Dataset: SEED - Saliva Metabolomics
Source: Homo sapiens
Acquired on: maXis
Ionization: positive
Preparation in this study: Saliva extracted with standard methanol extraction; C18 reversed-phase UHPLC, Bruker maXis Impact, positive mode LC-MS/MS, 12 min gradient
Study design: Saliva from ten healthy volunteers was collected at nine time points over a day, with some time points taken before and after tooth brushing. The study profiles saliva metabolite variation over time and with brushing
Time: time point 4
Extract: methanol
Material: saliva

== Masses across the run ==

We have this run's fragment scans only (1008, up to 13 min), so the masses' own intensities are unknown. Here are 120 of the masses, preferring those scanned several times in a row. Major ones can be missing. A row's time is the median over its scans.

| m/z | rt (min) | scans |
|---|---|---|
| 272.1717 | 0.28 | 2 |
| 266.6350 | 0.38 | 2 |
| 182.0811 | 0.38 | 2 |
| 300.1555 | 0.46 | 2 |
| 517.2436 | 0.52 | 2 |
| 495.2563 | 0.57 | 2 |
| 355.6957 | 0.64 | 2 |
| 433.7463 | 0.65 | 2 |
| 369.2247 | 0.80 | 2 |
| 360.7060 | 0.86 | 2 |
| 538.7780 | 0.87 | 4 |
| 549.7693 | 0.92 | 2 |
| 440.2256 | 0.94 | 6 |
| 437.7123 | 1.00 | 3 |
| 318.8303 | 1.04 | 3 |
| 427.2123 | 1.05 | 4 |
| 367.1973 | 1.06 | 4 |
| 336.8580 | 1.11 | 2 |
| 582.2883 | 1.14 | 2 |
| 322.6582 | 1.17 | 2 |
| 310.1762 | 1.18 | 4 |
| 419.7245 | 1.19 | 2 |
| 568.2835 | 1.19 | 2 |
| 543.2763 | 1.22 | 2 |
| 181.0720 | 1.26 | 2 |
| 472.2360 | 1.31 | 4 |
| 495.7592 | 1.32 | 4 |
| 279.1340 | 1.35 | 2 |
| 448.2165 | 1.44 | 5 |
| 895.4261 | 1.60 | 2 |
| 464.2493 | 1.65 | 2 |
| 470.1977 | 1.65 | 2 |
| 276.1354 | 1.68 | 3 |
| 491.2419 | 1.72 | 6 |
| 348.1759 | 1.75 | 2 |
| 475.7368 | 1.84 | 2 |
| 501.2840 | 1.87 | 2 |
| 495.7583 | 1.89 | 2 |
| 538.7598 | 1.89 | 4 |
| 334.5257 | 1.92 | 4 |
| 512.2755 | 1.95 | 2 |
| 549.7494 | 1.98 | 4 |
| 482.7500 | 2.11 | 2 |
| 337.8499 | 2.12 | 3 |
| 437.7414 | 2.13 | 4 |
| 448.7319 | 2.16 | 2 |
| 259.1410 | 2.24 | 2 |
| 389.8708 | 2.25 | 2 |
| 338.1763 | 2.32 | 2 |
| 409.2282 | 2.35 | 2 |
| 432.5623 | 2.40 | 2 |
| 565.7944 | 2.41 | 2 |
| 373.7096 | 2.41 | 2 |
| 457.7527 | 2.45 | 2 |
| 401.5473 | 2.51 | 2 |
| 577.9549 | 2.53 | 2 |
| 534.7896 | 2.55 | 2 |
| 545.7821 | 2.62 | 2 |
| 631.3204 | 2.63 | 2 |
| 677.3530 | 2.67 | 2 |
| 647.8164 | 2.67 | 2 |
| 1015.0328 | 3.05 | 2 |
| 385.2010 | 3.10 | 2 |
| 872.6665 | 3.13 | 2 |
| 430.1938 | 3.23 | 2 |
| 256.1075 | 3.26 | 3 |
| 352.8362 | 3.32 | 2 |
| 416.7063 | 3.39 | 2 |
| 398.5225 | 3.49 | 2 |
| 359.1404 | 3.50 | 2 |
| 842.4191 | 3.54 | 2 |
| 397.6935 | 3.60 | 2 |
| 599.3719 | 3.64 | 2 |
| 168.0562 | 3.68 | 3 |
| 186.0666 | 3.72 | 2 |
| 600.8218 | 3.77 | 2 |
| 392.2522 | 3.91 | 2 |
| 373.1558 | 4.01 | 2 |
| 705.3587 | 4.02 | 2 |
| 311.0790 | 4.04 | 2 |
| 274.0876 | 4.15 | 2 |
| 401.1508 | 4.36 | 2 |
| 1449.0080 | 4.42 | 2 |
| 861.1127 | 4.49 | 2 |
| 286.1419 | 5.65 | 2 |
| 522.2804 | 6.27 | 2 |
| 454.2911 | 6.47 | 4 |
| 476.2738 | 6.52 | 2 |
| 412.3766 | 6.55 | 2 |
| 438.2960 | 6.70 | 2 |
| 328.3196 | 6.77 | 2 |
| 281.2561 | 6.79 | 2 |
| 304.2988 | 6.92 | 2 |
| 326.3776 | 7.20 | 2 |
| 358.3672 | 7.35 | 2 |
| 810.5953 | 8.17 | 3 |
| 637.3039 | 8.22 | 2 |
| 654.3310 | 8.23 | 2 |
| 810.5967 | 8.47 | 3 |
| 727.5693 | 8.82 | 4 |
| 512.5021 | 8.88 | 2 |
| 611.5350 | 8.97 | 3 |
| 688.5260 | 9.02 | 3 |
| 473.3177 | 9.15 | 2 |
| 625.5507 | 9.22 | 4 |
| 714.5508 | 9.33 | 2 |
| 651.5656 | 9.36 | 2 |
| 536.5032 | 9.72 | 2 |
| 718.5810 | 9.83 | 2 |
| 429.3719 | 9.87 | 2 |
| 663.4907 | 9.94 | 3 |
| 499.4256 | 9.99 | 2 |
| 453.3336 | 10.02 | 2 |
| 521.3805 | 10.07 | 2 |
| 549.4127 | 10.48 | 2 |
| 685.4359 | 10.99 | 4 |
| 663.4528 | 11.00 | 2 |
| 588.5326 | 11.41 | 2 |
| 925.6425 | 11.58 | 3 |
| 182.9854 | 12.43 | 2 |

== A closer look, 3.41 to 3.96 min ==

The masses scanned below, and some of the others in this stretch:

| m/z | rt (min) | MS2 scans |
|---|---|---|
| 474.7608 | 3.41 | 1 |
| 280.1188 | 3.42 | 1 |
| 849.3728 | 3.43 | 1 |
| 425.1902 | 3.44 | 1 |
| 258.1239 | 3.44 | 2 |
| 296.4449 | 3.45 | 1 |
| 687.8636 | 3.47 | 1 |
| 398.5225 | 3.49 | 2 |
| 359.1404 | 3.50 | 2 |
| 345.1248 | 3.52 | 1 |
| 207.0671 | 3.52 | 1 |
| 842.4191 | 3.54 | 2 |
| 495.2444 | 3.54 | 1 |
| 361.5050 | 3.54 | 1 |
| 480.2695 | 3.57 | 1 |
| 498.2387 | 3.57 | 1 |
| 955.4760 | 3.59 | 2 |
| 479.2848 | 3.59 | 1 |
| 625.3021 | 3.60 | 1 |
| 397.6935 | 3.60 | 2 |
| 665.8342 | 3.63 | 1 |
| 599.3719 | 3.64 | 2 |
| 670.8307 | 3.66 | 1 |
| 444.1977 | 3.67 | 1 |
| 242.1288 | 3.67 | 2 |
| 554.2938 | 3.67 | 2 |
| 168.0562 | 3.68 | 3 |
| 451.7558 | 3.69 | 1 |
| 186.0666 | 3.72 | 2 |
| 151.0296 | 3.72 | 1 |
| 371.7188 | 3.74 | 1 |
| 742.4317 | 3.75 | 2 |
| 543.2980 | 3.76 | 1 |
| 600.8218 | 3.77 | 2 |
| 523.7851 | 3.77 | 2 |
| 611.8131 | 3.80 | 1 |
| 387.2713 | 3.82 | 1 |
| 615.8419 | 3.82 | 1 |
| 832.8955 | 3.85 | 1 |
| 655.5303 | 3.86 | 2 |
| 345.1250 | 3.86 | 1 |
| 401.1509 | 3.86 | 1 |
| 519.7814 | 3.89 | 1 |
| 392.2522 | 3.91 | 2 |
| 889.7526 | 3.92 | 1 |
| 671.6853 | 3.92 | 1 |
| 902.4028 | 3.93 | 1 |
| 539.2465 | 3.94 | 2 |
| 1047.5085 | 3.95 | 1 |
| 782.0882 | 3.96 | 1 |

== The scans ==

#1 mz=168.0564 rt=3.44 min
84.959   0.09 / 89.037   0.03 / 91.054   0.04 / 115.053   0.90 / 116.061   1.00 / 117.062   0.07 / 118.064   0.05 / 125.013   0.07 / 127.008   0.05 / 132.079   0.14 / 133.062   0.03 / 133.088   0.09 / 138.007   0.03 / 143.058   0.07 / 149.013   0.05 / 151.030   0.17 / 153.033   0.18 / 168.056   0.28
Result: Likely formula C9H10ClN ([M+H]+, ion C9H11ClN+). (p = 0.76). Likely class: Benzene and substituted derivatives.
Assigned peaks:
- 168.056 C9H11ClN+ (precursor)
- 151.030 C9H8Cl+
- 132.079 C9H10N+
- 91.054 C7H7+

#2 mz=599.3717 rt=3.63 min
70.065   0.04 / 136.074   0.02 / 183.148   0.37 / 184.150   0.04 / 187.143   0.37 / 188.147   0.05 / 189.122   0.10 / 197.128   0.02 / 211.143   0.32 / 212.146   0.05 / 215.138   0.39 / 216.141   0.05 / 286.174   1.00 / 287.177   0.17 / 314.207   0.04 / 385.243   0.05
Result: Likely formula C28H50N6O8 ([M+H]+, ion C28H51N6O8+). (p = 0.98). Likely class: Polypeptides.
Assigned peaks:
- 385.243 C18H33N4O5+
- 314.207 C15H28N3O4+
- 286.174 C13H24N3O4+
- 215.138 C10H19N2O3+
- 211.143 C11H19N2O2+
- 189.122 C8H17N2O3+
- 187.143 C9H19N2O2+
- 183.148 C10H19N2O+
- 70.065 C4H8N+

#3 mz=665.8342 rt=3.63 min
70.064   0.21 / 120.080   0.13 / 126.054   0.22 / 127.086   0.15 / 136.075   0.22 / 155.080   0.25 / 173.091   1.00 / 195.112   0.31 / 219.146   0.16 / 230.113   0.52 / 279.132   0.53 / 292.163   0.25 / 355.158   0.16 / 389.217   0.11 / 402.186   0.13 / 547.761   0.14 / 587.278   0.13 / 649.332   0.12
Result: Low-mass fragments fit 120.080 C8H10N+, 70.064 C4H8N+. Formula: undetermined. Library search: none.

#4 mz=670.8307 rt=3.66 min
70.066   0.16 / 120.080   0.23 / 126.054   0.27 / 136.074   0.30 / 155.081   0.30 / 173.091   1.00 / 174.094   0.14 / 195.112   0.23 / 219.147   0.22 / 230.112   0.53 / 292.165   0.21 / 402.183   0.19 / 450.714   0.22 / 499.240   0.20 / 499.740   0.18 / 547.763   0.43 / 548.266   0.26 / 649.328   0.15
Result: Low-mass fragments fit 120.080 C8H10N+, 70.066 C4H8N+. Formula: undetermined. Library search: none.

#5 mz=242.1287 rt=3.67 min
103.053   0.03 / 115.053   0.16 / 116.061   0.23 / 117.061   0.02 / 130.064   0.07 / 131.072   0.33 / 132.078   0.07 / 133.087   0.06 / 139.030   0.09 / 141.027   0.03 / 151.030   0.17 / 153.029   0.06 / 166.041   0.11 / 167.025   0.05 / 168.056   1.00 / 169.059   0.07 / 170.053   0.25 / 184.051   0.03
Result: [M+H]+ of C13H20ClNO; best candidate, uncertain: threo-Dihydrobupropion, CC(NC(C)(C)C)C(O)c1cccc(Cl)c1. (p = 0.61). Likely class: Benzene and substituted derivatives.
Assigned peaks:
- 168.056 C9H11ClN+
- 139.030 C8H8Cl+
- 115.053 C9H7+
Chance of each structure for C13H20ClNO [M+H]+:
- threo-Dihydrobupropion, CC(NC(C)(C)C)C(O)c1cccc(Cl)c1 0.61
- not listed 0.39

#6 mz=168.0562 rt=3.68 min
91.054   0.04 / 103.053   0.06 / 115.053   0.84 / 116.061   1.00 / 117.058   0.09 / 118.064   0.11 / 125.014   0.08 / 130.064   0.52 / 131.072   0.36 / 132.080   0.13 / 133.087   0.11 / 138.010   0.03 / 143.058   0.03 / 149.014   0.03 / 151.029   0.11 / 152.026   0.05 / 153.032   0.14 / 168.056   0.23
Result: The ion is C9H11ClN+. May be an in-source fragment.

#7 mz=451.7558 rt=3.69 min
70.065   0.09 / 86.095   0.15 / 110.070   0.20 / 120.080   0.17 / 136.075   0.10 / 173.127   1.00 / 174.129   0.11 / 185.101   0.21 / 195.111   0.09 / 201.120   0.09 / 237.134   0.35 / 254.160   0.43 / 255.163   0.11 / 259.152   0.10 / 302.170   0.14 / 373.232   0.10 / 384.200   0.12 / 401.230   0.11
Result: Low-mass fragments fit 120.080 C8H10N+, 86.095 C5H12N+, 70.065 C4H8N+. Formula: undetermined. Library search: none.

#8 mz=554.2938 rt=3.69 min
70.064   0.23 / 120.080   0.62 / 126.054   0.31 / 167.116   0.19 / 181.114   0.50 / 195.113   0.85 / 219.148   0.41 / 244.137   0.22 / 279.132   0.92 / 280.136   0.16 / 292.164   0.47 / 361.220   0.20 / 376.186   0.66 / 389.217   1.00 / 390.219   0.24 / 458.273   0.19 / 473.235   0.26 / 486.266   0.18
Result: Low-mass fragments fit 120.080 C8H10N+, 70.064 C4H8N+. Formula: undetermined. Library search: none.

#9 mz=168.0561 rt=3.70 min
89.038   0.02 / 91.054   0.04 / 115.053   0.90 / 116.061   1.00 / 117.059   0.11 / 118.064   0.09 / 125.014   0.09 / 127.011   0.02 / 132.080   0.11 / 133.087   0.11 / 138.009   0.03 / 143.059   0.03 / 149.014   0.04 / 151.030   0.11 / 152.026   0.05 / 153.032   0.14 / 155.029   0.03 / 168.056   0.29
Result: The ion is C9H11ClN+. (p = 1.00). Likely class: Benzene and substituted derivatives. May be an in-source fragment.
Assigned peaks:
- 168.056 C9H11ClN+ (precursor)
- 152.026 C8H7ClN+
- 151.030 C9H8Cl+
- 132.080 C9H10N+
- 125.014 C7H6Cl+

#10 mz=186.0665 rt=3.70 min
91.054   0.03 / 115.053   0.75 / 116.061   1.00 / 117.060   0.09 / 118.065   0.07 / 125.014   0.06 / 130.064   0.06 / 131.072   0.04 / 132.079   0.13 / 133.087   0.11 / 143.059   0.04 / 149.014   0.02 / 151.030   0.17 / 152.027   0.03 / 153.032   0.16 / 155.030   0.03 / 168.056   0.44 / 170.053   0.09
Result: Ion formula probably C9H13ClNO+. May be an in-source fragment. (p = 0.90).
Assigned peaks:
- 168.056 C9H11ClN+
- 151.030 C9H8Cl+
- 132.079 C9H10N+
- 125.014 C7H6Cl+

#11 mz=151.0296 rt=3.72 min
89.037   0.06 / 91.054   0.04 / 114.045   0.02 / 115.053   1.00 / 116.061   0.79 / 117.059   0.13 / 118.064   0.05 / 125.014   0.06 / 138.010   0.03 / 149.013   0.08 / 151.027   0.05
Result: This mass peaks at the same time as that of scan 1, and the two masses fit one molecule, C9H10ClN, as [M+H]+ there and [M+H-NH3]+ here. The ion is then C9H8Cl+.
Assigned peaks:
- 125.014 C7H6Cl+
- 115.053 C9H7+
- 91.054 C7H7+
- 89.037 C7H5+

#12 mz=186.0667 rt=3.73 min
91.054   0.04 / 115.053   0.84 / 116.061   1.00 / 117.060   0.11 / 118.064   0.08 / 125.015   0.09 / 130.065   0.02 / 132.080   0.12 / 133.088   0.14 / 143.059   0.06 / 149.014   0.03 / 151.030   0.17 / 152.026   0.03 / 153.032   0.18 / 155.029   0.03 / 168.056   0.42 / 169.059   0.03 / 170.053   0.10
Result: Likely formula C9H12ClNO ([M+H]+, ion C9H13ClNO+). (p = 0.82). Likely class: Benzene and substituted derivatives.
Assigned peaks:
- 168.056 C9H11ClN+
- 151.030 C9H8Cl+
- 132.080 C9H10N+
- 125.015 C7H6Cl+

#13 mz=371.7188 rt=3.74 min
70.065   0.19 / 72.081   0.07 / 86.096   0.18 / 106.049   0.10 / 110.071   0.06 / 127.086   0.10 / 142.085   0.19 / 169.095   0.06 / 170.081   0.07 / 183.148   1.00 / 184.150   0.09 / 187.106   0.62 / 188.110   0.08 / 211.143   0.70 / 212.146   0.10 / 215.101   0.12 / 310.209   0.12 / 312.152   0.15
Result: Low-mass fragments fit 106.049 C3H8NO3+, 86.096 C5H12N+, 72.081 C4H10N+, 70.065 C4H8N+. Formula: undetermined. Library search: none.

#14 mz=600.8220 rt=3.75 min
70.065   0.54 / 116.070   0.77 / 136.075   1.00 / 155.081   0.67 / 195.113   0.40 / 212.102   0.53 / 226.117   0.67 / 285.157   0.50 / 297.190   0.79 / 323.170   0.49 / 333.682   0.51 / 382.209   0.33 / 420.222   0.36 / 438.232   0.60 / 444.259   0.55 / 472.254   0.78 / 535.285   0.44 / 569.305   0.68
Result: Low-mass fragments fit 116.070 C5H10NO2+, 70.065 C4H8N+. Formula: undetermined. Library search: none.

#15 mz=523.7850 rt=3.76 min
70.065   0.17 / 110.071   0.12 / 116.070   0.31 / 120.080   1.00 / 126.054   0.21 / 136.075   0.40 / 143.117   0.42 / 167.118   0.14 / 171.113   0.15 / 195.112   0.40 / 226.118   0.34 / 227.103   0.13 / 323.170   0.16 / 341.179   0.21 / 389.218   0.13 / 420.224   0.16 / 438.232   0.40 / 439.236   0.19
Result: Low-mass fragments fit 116.070 C5H10NO2+, 70.065 C4H8N+. Formula: undetermined. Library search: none.

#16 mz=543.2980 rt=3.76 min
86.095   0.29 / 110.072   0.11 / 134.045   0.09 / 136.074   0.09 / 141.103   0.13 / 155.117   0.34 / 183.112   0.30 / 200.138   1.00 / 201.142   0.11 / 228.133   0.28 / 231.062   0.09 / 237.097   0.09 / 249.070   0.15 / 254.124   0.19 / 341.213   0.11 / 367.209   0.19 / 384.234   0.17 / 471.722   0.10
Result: Low-mass fragments fit 141.103 C7H13N2O+, 86.095 C5H12N+. Formula: undetermined. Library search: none.

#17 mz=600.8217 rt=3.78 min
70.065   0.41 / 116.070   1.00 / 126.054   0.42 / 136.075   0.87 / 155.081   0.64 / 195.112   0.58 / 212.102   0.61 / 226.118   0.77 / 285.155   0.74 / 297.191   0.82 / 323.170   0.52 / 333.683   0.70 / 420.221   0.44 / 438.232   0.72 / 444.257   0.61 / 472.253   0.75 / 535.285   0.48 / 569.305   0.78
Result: Low-mass fragments fit 116.070 C5H10NO2+, 70.065 C4H8N+. Formula: undetermined. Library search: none.

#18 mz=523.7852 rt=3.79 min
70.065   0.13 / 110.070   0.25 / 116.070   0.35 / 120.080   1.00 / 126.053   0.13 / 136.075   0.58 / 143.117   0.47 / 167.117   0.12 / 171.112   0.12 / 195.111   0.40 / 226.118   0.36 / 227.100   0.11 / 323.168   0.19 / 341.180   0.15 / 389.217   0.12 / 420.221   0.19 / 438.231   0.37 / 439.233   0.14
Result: Low-mass fragments fit 120.080 C8H10N+, 116.070 C5H10NO2+, 70.065 C4H8N+. Formula: undetermined. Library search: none.

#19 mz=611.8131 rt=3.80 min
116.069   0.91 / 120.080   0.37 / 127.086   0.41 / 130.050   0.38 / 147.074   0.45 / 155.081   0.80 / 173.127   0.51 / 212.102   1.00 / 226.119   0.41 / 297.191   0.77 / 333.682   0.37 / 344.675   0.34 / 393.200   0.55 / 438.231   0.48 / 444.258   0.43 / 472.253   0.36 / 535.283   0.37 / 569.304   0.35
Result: Low-mass fragments fit 130.050 C5H8NO3+, 120.080 C8H10N+, 116.069 C5H10NO2+. Formula: undetermined. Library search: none.

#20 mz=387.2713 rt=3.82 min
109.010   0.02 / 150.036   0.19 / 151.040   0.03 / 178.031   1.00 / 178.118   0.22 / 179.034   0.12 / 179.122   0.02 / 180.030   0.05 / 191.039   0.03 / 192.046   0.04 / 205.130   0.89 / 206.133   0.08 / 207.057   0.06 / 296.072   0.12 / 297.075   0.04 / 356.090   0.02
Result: The ion is C20H36N4NaO2+. A better scan would help confirm this. Much of the strong signal is not assigned to this ion.

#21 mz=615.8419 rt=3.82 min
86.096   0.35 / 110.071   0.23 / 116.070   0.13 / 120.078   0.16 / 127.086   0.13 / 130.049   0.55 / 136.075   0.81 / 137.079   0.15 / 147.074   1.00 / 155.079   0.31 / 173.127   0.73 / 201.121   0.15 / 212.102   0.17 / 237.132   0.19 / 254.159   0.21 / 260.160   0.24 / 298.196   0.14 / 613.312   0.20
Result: Low-mass fragments fit 130.049 C5H8NO3+, 116.070 C5H10NO2+, 86.096 C5H12N+. Formula: undetermined. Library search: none.

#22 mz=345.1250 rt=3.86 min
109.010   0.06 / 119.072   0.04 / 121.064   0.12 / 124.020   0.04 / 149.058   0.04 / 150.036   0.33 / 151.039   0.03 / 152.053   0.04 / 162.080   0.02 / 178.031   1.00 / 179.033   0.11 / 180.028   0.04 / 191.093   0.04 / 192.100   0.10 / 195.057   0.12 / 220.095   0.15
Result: Likely formula C18H20N2O3S ([M+H]+, ion C18H21N2O3S+). (p = 0.97). Likely class: Benzothiazepines.
Assigned peaks:
- 220.095 C12H14NO3+
- 195.057 C9H11N2OS+
- 192.100 C11H14NO2+
- 178.031 C9H8NOS+
- 152.053 C8H10NS+
- 150.036 C8H8NS+
- 149.058 C9H9O2+
- 124.020 C6H6NS+
- 121.064 C8H9O+
- 109.010 C6H5S+
Chance of each structure for C18H20N2O3S [M+H]+:
- COc1ccc(C2Sc3ccccc3N(CCN)C(=O)C2O)cc1 (in silico) 0.22
- not listed 0.78

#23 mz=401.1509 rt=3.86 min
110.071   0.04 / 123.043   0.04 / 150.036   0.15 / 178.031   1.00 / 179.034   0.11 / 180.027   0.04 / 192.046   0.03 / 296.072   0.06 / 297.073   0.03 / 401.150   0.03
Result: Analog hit: Diltiazem | COc1ccc(C2Sc3ccccc3N(CCN(C)C)C(=O)C2OC(C)=O)cc1 | [M+H]+ | delta -14.0157 | -CH2. Ion C21H25N2O4S+, neutral C21H24N2O4S. The scaffold is a hypothesis.
Assigned peaks:
- 401.150 C21H25N2O4S+ (precursor)
- 296.072 C17H14NO2S+
- 178.031 C9H8NOS+
- 150.036 C8H8NS+
- 123.043 C7H7O2+

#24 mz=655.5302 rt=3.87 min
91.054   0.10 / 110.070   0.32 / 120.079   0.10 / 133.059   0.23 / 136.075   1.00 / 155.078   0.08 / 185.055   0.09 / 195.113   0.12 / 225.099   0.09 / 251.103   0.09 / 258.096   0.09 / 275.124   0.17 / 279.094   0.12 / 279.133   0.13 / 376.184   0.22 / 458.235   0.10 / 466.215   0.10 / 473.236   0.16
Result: Low-mass fragments fit 91.054 C7H7+. Formula: undetermined. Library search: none.

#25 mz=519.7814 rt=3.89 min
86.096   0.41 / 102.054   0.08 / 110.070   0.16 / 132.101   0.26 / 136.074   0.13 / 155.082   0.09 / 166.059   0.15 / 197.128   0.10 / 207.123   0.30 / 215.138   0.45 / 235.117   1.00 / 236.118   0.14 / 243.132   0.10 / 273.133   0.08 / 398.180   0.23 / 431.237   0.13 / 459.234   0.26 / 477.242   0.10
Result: Low-mass fragments fit 102.054 C4H8NO2+, 86.096 C5H12N+. Formula: undetermined. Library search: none.

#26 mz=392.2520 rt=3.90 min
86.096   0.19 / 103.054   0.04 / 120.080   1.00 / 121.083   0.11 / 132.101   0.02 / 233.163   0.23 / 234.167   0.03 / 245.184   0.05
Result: Tentatively Phe-Leu-Ile, CCC(C)C(NC(=O)C(CC(C)C)NC(=O)C(N)Cc1ccccc1)C(=O)O or a related isomer (C21H33N3O4, [M+H]+). (p = 0.53). Likely class: Polypeptides.
Assigned peaks:
- 245.184 C12H25N2O3+
- 233.163 C14H21N2O+
- 120.080 C8H10N+
- 86.096 C5H12N+

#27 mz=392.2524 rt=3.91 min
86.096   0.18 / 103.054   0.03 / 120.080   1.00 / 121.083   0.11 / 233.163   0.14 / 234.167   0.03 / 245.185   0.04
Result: Tentatively Phe-Leu-Ile, CCC(C)C(NC(=O)C(CC(C)C)NC(=O)C(N)Cc1ccccc1)C(=O)O or a related isomer (C21H33N3O4, [M+H]+). (p = 0.53). Likely class: Polypeptides.
Assigned peaks:
- 245.185 C12H25N2O3+
- 233.163 C14H21N2O+
- 120.080 C8H10N+
- 86.096 C5H12N+

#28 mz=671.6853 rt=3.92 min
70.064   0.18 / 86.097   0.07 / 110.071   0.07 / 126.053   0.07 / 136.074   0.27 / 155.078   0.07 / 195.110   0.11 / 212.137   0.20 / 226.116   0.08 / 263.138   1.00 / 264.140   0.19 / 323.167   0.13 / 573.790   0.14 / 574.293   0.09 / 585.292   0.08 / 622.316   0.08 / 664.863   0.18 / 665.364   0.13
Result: Low-mass fragments fit 86.097 C5H12N+, 70.064 C4H8N+. Formula: undetermined. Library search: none.

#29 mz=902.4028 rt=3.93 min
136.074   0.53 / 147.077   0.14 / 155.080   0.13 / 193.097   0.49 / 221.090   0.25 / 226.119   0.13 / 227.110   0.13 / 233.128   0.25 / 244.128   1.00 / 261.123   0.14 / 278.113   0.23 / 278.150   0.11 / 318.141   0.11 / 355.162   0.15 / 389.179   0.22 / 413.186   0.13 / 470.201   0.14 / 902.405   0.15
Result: Ion formula probably C44H56N9O12+. (p = 0.58).
Assigned peaks:
- 902.405 C44H56N9O12+ (precursor)
- 278.150 C14H20N3O3+
- 261.123 C14H17N2O3+
- 233.128 C13H17N2O2+
- 193.097 C10H13N2O2+
- 147.077 C5H11N2O3+
- 136.074 C8H10NO+

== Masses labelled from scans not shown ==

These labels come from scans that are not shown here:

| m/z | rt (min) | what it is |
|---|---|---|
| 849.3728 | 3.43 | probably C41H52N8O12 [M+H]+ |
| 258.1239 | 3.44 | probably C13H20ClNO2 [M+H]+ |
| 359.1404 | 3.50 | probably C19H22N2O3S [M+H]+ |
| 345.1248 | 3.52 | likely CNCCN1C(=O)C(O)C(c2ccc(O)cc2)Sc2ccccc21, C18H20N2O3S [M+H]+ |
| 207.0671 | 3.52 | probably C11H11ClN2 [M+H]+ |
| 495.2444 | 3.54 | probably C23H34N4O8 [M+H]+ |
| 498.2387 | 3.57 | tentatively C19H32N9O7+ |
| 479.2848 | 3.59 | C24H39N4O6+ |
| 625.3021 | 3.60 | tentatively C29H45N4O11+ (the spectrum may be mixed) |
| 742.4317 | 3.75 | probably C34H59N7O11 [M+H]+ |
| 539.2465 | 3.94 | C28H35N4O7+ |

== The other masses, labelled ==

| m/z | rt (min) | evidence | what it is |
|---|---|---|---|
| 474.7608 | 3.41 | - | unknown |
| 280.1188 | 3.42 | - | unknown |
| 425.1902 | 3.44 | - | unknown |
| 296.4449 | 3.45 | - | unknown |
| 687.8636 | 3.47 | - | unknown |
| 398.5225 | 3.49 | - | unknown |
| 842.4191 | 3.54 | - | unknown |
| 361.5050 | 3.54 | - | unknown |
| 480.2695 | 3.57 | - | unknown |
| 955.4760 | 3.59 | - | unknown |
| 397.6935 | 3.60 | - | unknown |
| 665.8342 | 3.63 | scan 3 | unknown |
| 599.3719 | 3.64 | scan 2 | probably C28H50N6O8 [M+H]+ |
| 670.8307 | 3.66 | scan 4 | unknown |
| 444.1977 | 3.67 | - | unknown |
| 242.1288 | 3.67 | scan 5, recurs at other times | tentatively threo-Dihydrobupropion, C13H20ClNO [M+H]+ (perhaps background, or a peak's tail) |
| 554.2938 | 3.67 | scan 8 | unknown |
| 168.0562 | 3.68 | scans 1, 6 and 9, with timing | probably [M+H-H2O]+ of the molecule that gives 186.0666 (C9H12ClNO) |
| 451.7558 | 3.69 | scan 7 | unknown |
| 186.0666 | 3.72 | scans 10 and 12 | probably C9H12ClNO [M+H]+ |
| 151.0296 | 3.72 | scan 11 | C9H8Cl+ |
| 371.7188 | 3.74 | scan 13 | unknown |
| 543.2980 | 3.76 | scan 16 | unknown |
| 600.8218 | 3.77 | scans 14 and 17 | unknown |
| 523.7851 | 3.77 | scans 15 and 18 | unknown |
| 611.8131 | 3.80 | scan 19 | unknown |
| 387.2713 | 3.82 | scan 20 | probably C20H36N4NaO2+ (the spectrum may be mixed) |
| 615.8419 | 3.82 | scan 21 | unknown |
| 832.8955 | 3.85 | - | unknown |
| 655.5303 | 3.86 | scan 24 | unknown |
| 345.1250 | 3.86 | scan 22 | probably C18H20N2O3S [M+H]+ |
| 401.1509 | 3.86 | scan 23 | probably C21H24N2O4S [M+H]+ |
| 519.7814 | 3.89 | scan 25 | unknown |
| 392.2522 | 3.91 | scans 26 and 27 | tentatively Phe-Leu-Ile or an isomer, C21H33N3O4 [M+H]+ |
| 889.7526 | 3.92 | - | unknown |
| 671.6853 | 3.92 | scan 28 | unknown |
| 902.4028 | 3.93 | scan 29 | tentatively C44H56N9O12+ |
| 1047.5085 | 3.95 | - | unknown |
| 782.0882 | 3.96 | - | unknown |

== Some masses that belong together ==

- At 3.72 min, 2 masses probably come from one molecule, C9H12ClNO: 186.0666 [M+H]+ and 168.0562 [M+H-H2O]+.